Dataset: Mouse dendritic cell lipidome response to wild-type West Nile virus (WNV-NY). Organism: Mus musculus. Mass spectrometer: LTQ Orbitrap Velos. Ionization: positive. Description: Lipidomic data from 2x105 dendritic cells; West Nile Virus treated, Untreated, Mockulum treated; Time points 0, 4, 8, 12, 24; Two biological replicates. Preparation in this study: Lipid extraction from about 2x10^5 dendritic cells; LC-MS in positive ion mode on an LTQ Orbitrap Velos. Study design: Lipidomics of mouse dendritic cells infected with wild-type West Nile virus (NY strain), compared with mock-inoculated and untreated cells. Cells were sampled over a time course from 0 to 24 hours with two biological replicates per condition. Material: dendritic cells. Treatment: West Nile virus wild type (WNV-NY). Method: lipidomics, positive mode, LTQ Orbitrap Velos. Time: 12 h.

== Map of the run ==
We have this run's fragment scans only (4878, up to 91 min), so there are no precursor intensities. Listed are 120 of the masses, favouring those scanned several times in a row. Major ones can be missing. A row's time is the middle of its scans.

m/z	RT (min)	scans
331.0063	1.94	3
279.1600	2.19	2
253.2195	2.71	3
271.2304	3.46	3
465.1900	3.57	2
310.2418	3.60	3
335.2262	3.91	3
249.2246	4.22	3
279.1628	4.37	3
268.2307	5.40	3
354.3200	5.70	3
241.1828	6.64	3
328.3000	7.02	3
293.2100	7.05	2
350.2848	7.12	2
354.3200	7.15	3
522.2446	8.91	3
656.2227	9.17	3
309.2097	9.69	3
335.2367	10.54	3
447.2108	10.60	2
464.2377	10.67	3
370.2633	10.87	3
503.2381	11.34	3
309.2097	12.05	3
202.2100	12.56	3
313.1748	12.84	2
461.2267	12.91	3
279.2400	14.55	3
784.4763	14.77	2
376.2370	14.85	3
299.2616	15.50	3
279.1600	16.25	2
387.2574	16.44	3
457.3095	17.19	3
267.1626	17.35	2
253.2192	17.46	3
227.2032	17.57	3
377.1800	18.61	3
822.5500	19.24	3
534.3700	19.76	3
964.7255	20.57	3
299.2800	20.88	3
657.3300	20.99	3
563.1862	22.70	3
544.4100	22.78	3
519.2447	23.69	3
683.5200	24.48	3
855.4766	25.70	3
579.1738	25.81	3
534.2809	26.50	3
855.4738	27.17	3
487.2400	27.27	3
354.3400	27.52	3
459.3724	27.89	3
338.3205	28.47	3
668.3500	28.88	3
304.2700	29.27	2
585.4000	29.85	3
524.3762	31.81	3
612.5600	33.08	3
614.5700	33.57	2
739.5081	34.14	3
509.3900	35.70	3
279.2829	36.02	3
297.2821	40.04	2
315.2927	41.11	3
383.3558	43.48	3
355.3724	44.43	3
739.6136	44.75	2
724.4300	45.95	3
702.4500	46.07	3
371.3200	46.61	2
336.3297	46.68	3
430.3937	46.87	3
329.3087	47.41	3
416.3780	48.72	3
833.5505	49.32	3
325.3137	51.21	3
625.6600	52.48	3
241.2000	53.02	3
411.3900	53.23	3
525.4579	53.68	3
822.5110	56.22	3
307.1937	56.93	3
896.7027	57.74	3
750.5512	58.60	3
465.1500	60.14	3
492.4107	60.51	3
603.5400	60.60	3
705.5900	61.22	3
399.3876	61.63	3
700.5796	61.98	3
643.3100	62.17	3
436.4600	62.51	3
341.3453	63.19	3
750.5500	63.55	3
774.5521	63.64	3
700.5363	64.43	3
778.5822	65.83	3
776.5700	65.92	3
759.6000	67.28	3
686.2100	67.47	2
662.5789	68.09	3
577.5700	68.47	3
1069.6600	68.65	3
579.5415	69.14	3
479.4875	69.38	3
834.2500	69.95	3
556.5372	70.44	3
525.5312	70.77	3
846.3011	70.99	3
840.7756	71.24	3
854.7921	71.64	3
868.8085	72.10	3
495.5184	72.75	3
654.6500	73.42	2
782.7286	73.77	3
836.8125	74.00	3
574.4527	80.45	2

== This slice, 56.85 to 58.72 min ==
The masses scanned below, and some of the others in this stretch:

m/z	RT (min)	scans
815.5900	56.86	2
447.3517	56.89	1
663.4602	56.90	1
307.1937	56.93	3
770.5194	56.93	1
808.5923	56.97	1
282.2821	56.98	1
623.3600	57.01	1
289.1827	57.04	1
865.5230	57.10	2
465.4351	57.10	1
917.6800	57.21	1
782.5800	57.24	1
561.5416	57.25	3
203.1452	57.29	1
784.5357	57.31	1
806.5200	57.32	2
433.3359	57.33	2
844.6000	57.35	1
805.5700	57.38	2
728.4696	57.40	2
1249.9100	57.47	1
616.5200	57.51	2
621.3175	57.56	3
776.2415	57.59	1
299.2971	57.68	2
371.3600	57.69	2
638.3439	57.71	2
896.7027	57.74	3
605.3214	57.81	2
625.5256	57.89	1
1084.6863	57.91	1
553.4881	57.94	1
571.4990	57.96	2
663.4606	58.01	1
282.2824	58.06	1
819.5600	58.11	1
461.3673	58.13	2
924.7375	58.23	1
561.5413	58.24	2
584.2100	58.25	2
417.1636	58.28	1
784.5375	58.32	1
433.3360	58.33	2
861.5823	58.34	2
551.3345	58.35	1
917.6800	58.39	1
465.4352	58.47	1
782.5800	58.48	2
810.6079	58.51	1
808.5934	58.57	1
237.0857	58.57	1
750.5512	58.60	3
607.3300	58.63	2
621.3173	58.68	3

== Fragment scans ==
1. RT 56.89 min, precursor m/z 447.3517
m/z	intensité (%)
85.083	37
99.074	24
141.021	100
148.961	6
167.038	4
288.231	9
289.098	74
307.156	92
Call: Tentative composition C28H47O4+. This scan alone may not settle the call. Much of the strong signal is not assigned to this ion.

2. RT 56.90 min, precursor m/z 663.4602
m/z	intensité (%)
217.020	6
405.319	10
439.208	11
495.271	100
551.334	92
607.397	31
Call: [M+H]+ of C42H63O4P, probably Tris(2,4-di-tert-butylphenyl)phosphate, CC(C)(C)c1ccc(OP(=O)(Oc2ccc(C(C)(C)C)cc2C(C)(C)C)Oc2ccc(C(C)(C)C)cc2C(C)(C)C)c(C(C)(C)C)c1. Class: Organic phosphoric acids and derivatives.
Chance of each structure for C42H63O4P [M+H]+: Tris(2,4-di-tert-butylphenyl)phosphate, CC(C)(C)c1ccc(OP(=O)(Oc2ccc(C(C)(C)C)cc2C(C)(C)C)Oc2ccc(C(C)(C)C)cc2C(C)(C)C)c(C(C)(C)C)c1 (80%); tris(3,5-ditert-butylphenyl) phosphate, CC(C)(C)c1cc(OP(=O)(Oc2cc(C(C)(C)C)cc(C(C)(C)C)c2)Oc2cc(C(C)(C)C)cc(C(C)(C)C)c2)cc(C(C)(C)C)c1 (4%); something else (16%)
Peak formulas, by exact mass: 607.397 C38H56O4P+; 551.334 C34H48O4P+; 495.271 C30H40O4P+; 439.208 C26H32O4P+

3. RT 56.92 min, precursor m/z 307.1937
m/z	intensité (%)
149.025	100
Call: Likely formula C18H26O4 ([M+H]+, ion C18H27O4+). Class: Benzene and substituted derivatives.
Peak formulas, by exact mass: 149.025 C8H5O3+

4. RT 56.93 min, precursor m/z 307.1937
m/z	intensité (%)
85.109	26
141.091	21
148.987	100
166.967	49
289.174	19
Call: Ion formula C18H27O4+; adduct and structure open. This scan alone may not settle the call. Much of the strong signal is not assigned to this ion.

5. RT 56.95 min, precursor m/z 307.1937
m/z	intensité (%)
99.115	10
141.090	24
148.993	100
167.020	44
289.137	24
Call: Ion formula C18H27O4+; adduct and structure open. This scan alone may not settle the call. Much of the strong signal is not assigned to this ion.

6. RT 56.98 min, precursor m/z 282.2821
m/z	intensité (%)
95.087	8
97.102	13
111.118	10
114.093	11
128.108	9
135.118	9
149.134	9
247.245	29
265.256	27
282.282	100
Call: A weak lead: FA 18:1 amide, C18H35NO, [M+H]+.
Peak formulas, by exact mass: 282.282 C18H36NO+ precursor; 265.256 C18H33O+; 247.245 C18H31+; 149.134 C11H17+; 135.118 C10H15+; 128.108 C7H14NO+; 114.093 C6H12NO+; 111.118 C8H15+; 97.102 C7H13+; 95.087 C7H11+

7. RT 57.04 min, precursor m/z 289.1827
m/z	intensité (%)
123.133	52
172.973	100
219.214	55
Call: Tentative composition C18H25O3+. This scan alone may not settle the call.

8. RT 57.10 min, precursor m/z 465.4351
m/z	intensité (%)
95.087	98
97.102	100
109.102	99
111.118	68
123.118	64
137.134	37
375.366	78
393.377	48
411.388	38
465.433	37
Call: Tentative composition C30H57O3+.
Peak formulas, by exact mass: 465.433 C30H57O3+ precursor; 411.388 C26H51O3+; 393.377 C26H49O2+; 375.366 C26H47O+; 137.134 C10H17+; 123.118 C9H15+; 111.118 C8H15+; 109.102 C8H13+; 97.102 C7H13+; 95.087 C7H11+

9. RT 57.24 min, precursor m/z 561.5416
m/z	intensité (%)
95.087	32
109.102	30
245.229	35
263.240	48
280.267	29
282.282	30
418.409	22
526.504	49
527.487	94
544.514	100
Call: Likely formula C36H68N2O2 ([M+H]+, ion C36H69N2O2+).
Peak formulas, by exact mass: 544.514 C36H66NO2+; 526.504 C36H64NO+; 418.409 C28H52NO+; 282.282 C18H36NO+; 280.267 C18H34NO+; 263.240 C18H31O+; 245.229 C18H29+; 109.102 C8H13+; 95.087 C7H11+

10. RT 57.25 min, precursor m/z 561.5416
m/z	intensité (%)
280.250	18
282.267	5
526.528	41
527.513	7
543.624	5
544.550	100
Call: Tentative composition C36H69N2O2+. This scan alone may not settle the call. Much of the strong signal is not assigned to this ion.

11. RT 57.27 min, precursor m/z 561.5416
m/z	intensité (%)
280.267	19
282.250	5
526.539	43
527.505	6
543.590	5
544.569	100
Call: Tentative composition C36H69N2O2+. This scan alone may not settle the call. Much of the strong signal is not assigned to this ion.

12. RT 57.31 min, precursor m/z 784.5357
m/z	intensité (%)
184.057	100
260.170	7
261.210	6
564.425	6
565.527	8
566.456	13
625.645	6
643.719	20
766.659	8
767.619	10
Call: Likely formula C48H69N3O6 ([M+H]+, ion C48H70N3O6+). Class: Benzene and substituted derivatives. Another ion of the same compound would help confirm this.
Peak formulas, by exact mass: 261.210 C14H29O4+; 260.170 C16H22NO2+; 184.057 C3H10N3O6+

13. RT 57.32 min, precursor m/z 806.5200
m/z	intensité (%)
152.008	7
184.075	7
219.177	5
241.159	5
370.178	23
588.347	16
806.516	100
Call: Tentatively CC(C)Cc1cc(Cn2c(=O)n(Cc3cc(CC(C)C)c(O)c(C(C)(C)C)c3)c(=O)n(Cc3cc(CC(C)C)c(O)c(C(C)(C)C)c3)c2=O)cc(C(C)(C)C)c1O or a related isomer (C48H69N3O6, [M+Na]+). Class: Benzene and substituted derivatives.
Peak formulas, by exact mass: 806.516 C48H69N3NaO6+ precursor; 152.008 C3H3N3NaO3+

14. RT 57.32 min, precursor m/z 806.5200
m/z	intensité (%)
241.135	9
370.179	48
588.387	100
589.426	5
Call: Likely formula C48H69N3O6 ([M+Na]+, ion C48H69N3NaO6+). Class: Benzene and substituted derivatives. This scan alone may not settle the call.

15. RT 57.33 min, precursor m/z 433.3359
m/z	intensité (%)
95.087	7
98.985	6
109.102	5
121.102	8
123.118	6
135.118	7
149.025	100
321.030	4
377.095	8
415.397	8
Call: Tentative composition C27H45O4+.
Peak formulas, by exact mass: 149.025 C8H5O3+; 135.118 C10H15+; 123.118 C9H15+; 121.102 C9H13+; 109.102 C8H13+; 95.087 C7H11+

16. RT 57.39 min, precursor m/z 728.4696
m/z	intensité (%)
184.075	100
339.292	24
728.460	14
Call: Formula candidates: C49H62NO4+, score 0.08.

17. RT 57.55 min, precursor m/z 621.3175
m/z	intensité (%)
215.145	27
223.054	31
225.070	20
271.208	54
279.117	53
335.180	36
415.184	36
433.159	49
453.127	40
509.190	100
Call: Likely formula C33H50O7P2 ([M+H]+, ion C33H51O7P2+). Class: Benzene and substituted derivatives.
Peak formulas, by exact mass: 509.190 C25H35O7P2+; 453.127 C21H27O7P2+; 433.159 C19H31O7P2+; 271.208 C19H27O+; 215.145 C15H19O+

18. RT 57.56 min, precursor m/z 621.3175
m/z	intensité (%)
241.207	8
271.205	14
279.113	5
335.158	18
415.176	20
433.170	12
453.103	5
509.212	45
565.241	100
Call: Ion formula C33H51O7P2+; adduct and structure open. This scan alone may not settle the call. Much of the strong signal is not assigned to this ion.

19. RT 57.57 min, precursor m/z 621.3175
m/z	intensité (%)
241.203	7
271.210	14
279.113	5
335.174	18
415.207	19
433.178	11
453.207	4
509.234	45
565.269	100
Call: Ion formula C33H51O7P2+; adduct and structure open. This scan alone may not settle the call.

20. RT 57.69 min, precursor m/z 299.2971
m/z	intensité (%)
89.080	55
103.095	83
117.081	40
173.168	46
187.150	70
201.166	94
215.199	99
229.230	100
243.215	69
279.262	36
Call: Ion formula C19H39O2+; adduct and structure open. This scan alone may not settle the call. Much of the strong signal is not assigned to this ion.

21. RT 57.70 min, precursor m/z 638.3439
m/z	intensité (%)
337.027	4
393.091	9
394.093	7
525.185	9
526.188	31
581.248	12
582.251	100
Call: Tentative composition C33H54NO7P2+. Another ion of the same compound would help confirm this. Much of the strong signal is not assigned to this ion.

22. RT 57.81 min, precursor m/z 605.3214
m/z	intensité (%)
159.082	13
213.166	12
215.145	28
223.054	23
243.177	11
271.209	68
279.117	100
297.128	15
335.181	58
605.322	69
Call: [M+H]+, C33H50O6P2, CC(C)(C)c1ccc(OP2OCC3(CO2)COP(Oc2ccc(C(C)(C)C)cc2C(C)(C)C)OC3)c(C(C)(C)C)c1, Bis (2,4-di-tert-butylphenyl) pentaerythritol diphosphite [level 2].
Peak formulas, by exact mass: 605.322 C33H51O6P2+ precursor; 271.209 C19H27O+; 243.177 C17H23O+; 215.145 C15H19O+; 213.166 C16H21+; 159.082 C11H11O+

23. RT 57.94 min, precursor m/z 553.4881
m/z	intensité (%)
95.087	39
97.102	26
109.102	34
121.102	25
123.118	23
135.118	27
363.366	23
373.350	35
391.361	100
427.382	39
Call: Tentative composition C34H65O5+.
Peak formulas, by exact mass: 427.382 C26H51O4+; 391.361 C26H47O2+; 363.366 C25H47O+; 135.118 C10H15+; 123.118 C9H15+; 121.102 C9H13+; 109.102 C8H13+; 97.102 C7H13+; 95.087 C7H11+

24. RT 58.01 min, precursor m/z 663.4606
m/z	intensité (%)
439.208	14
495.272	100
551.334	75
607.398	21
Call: [M+H]+ of C42H63O4P, probably Tris(2,4-di-tert-butylphenyl)phosphate, CC(C)(C)c1ccc(OP(=O)(Oc2ccc(C(C)(C)C)cc2C(C)(C)C)Oc2ccc(C(C)(C)C)cc2C(C)(C)C)c(C(C)(C)C)c1. Class: Organic phosphoric acids and derivatives.
Chance of each structure for C42H63O4P [M+H]+: Tris(2,4-di-tert-butylphenyl)phosphate, CC(C)(C)c1ccc(OP(=O)(Oc2ccc(C(C)(C)C)cc2C(C)(C)C)Oc2ccc(C(C)(C)C)cc2C(C)(C)C)c(C(C)(C)C)c1 (80%); tris(3,5-ditert-butylphenyl) phosphate, CC(C)(C)c1cc(OP(=O)(Oc2cc(C(C)(C)C)cc(C(C)(C)C)c2)Oc2cc(C(C)(C)C)cc(C(C)(C)C)c2)cc(C(C)(C)C)c1 (4%); something else (16%)
Peak formulas, by exact mass: 607.398 C38H56O4P+; 551.334 C34H48O4P+; 495.272 C30H40O4P+; 439.208 C26H32O4P+

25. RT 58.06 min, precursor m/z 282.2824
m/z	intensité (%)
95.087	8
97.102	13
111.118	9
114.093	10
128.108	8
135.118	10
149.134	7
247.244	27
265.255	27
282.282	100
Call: A weak lead: FA 18:1 amide, C18H35NO, [M+H]+.
Peak formulas, by exact mass: 282.282 C18H36NO+ precursor; 265.255 C18H33O+; 247.244 C18H31+; 149.134 C11H17+; 135.118 C10H15+; 128.108 C7H14NO+; 114.093 C6H12NO+; 111.118 C8H15+; 97.102 C7H13+; 95.087 C7H11+

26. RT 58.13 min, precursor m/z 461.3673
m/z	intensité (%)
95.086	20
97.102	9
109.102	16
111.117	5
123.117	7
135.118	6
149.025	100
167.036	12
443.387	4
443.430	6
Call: Likely formula C29H48O4 ([M+H]+, ion C29H49O4+). Class: Benzene and substituted derivatives.
Chance of each structure for C29H48O4 [M+H]+: 1-O-decyl 2-O-undecyl benzene-1,2-dicarboxylate, CCCCCCCCCCCOC(=O)c1ccccc1C(=O)OCCCCCCCCCC (19%); 2-henicosoxycarbonylbenzoic acid, CCCCCCCCCCCCCCCCCCCCCOC(=O)c1ccccc1C(=O)O (7%); 1-O-decyl 2-O-(9-methyldecyl) benzene-1,2-dicarboxylate, CCCCCCCCCCOC(=O)c1ccccc1C(=O)OCCCCCCCCC(C)C (3%); something else (71%)
Peak formulas, by exact mass: 167.036 C8H7O4+; 149.025 C8H5O3+; 135.118 C10H15+; 123.117 C9H15+; 111.117 C8H15+; 109.102 C8H13+; 97.102 C7H13+; 95.086 C7H11+

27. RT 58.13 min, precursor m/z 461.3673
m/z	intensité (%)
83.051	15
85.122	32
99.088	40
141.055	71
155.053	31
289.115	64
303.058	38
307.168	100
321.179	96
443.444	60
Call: Ion formula C29H49O4+; adduct and structure open. This scan alone may not settle the call. Much of the strong signal is not assigned to this ion.

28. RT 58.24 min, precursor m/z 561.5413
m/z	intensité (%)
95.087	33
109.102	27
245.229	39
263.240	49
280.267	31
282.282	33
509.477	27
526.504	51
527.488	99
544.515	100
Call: Likely formula C36H68N2O2 ([M+H]+, ion C36H69N2O2+).
Peak formulas, by exact mass: 544.515 C36H66NO2+; 526.504 C36H64NO+; 282.282 C18H36NO+; 280.267 C18H34NO+; 263.240 C18H31O+; 245.229 C18H29+; 109.102 C8H13+; 95.087 C7H11+

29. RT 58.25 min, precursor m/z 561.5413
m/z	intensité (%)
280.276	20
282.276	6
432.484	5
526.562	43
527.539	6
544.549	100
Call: Reads as inorganic or metal-containing ion.

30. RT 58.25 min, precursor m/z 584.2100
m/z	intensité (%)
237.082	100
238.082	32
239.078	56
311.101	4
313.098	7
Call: Formula candidates: C37H30NO6+, score 0.09.

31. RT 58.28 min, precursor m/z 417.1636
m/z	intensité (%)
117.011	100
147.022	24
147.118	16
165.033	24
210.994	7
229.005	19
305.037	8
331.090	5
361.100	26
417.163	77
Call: Tentatively CC(C)(C)c1ccc(OP2OCC3(COP(O)OC3)CO2)c(C(C)(C)C)c1 or a related isomer (C19H30O6P2, [M+H]+).
Chance of each structure for C19H30O6P2 [M+H]+: CC(C)(C)c1ccc(OP2OCC3(COP(O)OC3)CO2)c(C(C)(C)C)c1 (35%); CC(C)(C)c1cccc(C(C)(C)C)c1OP1OCC2(COP(O)OC2)CO1 (in silico) (3%); something else (62%)
Peak formulas, by exact mass: 417.163 C19H31O6P2+ precursor; 361.100 C15H23O6P2+; 331.090 C14H21O5P2+; 305.037 C11H15O6P2+; 147.118 C11H15+; 147.022 C5H8O3P+

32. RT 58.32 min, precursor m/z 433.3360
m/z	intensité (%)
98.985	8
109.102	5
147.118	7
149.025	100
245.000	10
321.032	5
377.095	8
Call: Formula candidates: C27H45O4+, score 0.18.

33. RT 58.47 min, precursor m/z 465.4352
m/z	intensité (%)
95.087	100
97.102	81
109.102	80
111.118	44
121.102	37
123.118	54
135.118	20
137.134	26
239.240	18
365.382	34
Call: Tentative composition C30H57O3+.
Peak formulas, by exact mass: 365.382 C25H49O+; 239.240 C16H31O+; 137.134 C10H17+; 135.118 C10H15+; 123.118 C9H15+; 121.102 C9H13+; 111.118 C8H15+; 109.102 C8H13+; 97.102 C7H13+; 95.087 C7H11+

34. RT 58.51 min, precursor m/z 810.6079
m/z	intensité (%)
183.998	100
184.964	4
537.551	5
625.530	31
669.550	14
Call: A weak lead: PC 38:4, C46H84NO8P, [M+H]+.
Peak formulas, by exact mass: 537.551 C39H69+

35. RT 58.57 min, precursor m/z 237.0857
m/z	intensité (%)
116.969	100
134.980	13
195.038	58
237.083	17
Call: Reads as calcium adduct ion (CaC8H21O3S+).

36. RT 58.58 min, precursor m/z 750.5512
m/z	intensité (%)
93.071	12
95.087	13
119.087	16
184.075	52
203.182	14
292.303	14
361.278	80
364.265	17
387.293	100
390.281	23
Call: Ion formula C43H77NO7P+; adduct and structure open. Class: Glycerophospholipids.
Peak formulas, by exact mass: 387.293 C25H39O3+; 361.278 C23H37O3+; 292.303 C20H38N+; 203.182 C15H23+; 184.075 C5H15NO4P+; 119.087 C9H11+; 95.087 C7H11+; 93.071 C7H9+

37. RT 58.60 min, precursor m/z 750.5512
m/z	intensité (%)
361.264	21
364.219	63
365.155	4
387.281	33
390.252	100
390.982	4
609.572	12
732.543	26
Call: Ion formula C43H77NO7P+; adduct and structure open. This scan alone may not settle the call.

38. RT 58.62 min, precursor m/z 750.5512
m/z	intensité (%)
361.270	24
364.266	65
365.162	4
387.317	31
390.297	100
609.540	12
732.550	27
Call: Tentative composition C43H77NO7P+. Class: Glycerophospholipids.
Peak formulas, by exact mass: 609.540 C38H74O3P+

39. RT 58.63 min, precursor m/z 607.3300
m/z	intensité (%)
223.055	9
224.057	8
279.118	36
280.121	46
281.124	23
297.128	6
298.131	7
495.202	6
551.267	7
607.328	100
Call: Tentative composition C33H51O6P2+. What was isolated is the M+2 isotope of that ion.

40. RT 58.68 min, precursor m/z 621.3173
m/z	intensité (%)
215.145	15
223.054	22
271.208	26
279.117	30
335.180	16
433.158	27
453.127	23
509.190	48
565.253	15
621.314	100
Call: Likely formula C33H50O7P2 ([M+H]+, ion C33H51O7P2+). Class: Benzene and substituted derivatives.
Peak formulas, by exact mass: 621.314 C33H51O7P2+ precursor; 565.253 C29H43O7P2+; 509.190 C25H35O7P2+; 453.127 C21H27O7P2+; 433.158 C19H31O7P2+; 271.208 C19H27O+; 215.145 C15H19O+

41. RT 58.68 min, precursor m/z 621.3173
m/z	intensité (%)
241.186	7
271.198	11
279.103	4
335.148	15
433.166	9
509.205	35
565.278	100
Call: Ion formula C33H51O7P2+; adduct and structure open. This scan alone may not settle the call. Much of the strong signal is not assigned to this ion.

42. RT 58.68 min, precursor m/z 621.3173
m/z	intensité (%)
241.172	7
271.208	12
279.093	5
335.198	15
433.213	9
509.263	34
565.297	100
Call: Ion formula C33H51O7P2+; adduct and structure open. This scan alone may not settle the call. Much of the strong signal is not assigned to this ion.

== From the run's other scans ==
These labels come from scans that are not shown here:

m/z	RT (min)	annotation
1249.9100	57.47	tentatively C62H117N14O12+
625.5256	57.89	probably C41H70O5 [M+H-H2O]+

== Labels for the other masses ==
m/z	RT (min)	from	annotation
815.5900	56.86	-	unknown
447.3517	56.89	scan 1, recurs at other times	tentatively C28H47O4+ (the spectrum may be mixed) (perhaps background, or a peak's tail)
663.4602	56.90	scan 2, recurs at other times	likely Tris(2,4-di-tert-butylphenyl)phosphate, C42H63O4P [M+H]+, usually a lab contaminant (perhaps background, or a peak's tail)
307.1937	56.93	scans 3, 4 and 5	probably C18H26O4 [M+H]+
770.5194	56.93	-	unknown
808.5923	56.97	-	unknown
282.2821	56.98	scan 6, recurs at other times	tentatively FA 18:1 amide, C18H35NO [M+H]+, usually a lab contaminant (perhaps background, or a peak's tail)
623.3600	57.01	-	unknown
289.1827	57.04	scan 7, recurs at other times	tentatively C18H25O3+ (perhaps background, or a peak's tail)
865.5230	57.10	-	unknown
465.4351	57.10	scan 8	tentatively C30H57O3+
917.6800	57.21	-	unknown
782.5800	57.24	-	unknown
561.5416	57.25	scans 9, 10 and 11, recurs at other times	probably C36H68N2O2 [M+H]+ (perhaps background, or a peak's tail)
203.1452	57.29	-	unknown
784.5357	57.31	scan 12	probably C48H69N3O6 [M+H]+
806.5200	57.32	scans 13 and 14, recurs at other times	tentatively CC(C)Cc1cc(Cn2c(=O)n(Cc3cc(CC(C)C)c(O)c(C(C)(C)C)c3)c(=O)n(Cc3cc(CC(C)C)c(O)c(C(C)(C)C)c3)c2=O)cc(C(C)(C)C)c1O or an isomer, C48H69N3O6 [M+Na]+, usually a lab contaminant (perhaps background, or a peak's tail)
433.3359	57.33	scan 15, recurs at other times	tentatively C27H45O4+ (perhaps background, or a peak's tail)
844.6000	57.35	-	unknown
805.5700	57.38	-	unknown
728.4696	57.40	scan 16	unknown
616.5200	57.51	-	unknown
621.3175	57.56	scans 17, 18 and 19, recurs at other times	probably C33H50O7P2 [M+H]+ (perhaps background, or a peak's tail)
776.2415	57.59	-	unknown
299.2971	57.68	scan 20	probably C19H39O2+ (the spectrum may be mixed)
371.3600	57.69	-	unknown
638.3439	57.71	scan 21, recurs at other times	tentatively C33H54NO7P2+ (the spectrum may be mixed) (perhaps background, or a peak's tail)
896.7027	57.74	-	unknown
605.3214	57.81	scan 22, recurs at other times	putatively Bis (2,4-di-tert-butylphenyl) pentaerythritol diphosphite, C33H50O6P2 [M+H]+, usually a lab contaminant (perhaps background, or a peak's tail)
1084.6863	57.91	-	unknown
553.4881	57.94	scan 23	tentatively C34H65O5+
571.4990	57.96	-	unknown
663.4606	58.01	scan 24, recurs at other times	likely Tris(2,4-di-tert-butylphenyl)phosphate, C42H63O4P [M+H]+, usually a lab contaminant (perhaps background, or a peak's tail)
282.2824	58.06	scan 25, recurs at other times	tentatively FA 18:1 amide, C18H35NO [M+H]+, usually a lab contaminant (perhaps background, or a peak's tail)
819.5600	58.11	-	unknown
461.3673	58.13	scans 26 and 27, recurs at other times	probably C29H48O4 [M+H]+ (perhaps background, or a peak's tail)
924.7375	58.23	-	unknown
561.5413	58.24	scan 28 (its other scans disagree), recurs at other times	probably C36H68N2O2 [M+H]+ (perhaps background, or a peak's tail)
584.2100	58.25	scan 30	unknown
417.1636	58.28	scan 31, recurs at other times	tentatively CC(C)(C)c1ccc(OP2OCC3(COP(O)OC3)CO2)c(C(C)(C)C)c1 or an isomer, C19H30O6P2 [M+H]+, usually a lab contaminant (perhaps background, or a peak's tail)
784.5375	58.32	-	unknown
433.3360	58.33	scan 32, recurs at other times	unknown (perhaps background, or a peak's tail)
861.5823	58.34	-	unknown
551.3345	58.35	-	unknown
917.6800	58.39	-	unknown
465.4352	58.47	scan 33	tentatively C30H57O3+
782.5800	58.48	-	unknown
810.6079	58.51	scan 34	tentatively PC 38:4, C46H84NO8P [M+H]+
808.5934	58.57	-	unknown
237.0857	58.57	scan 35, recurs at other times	probably a calcium adduct ion (perhaps background, or a peak's tail)
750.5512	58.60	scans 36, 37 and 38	C43H77NO7P+
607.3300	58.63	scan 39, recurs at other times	perhaps an isotope peak of C33H51O6P2+ (perhaps background, or a peak's tail)
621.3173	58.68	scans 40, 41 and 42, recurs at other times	probably C33H50O7P2 [M+H]+ (perhaps background, or a peak's tail)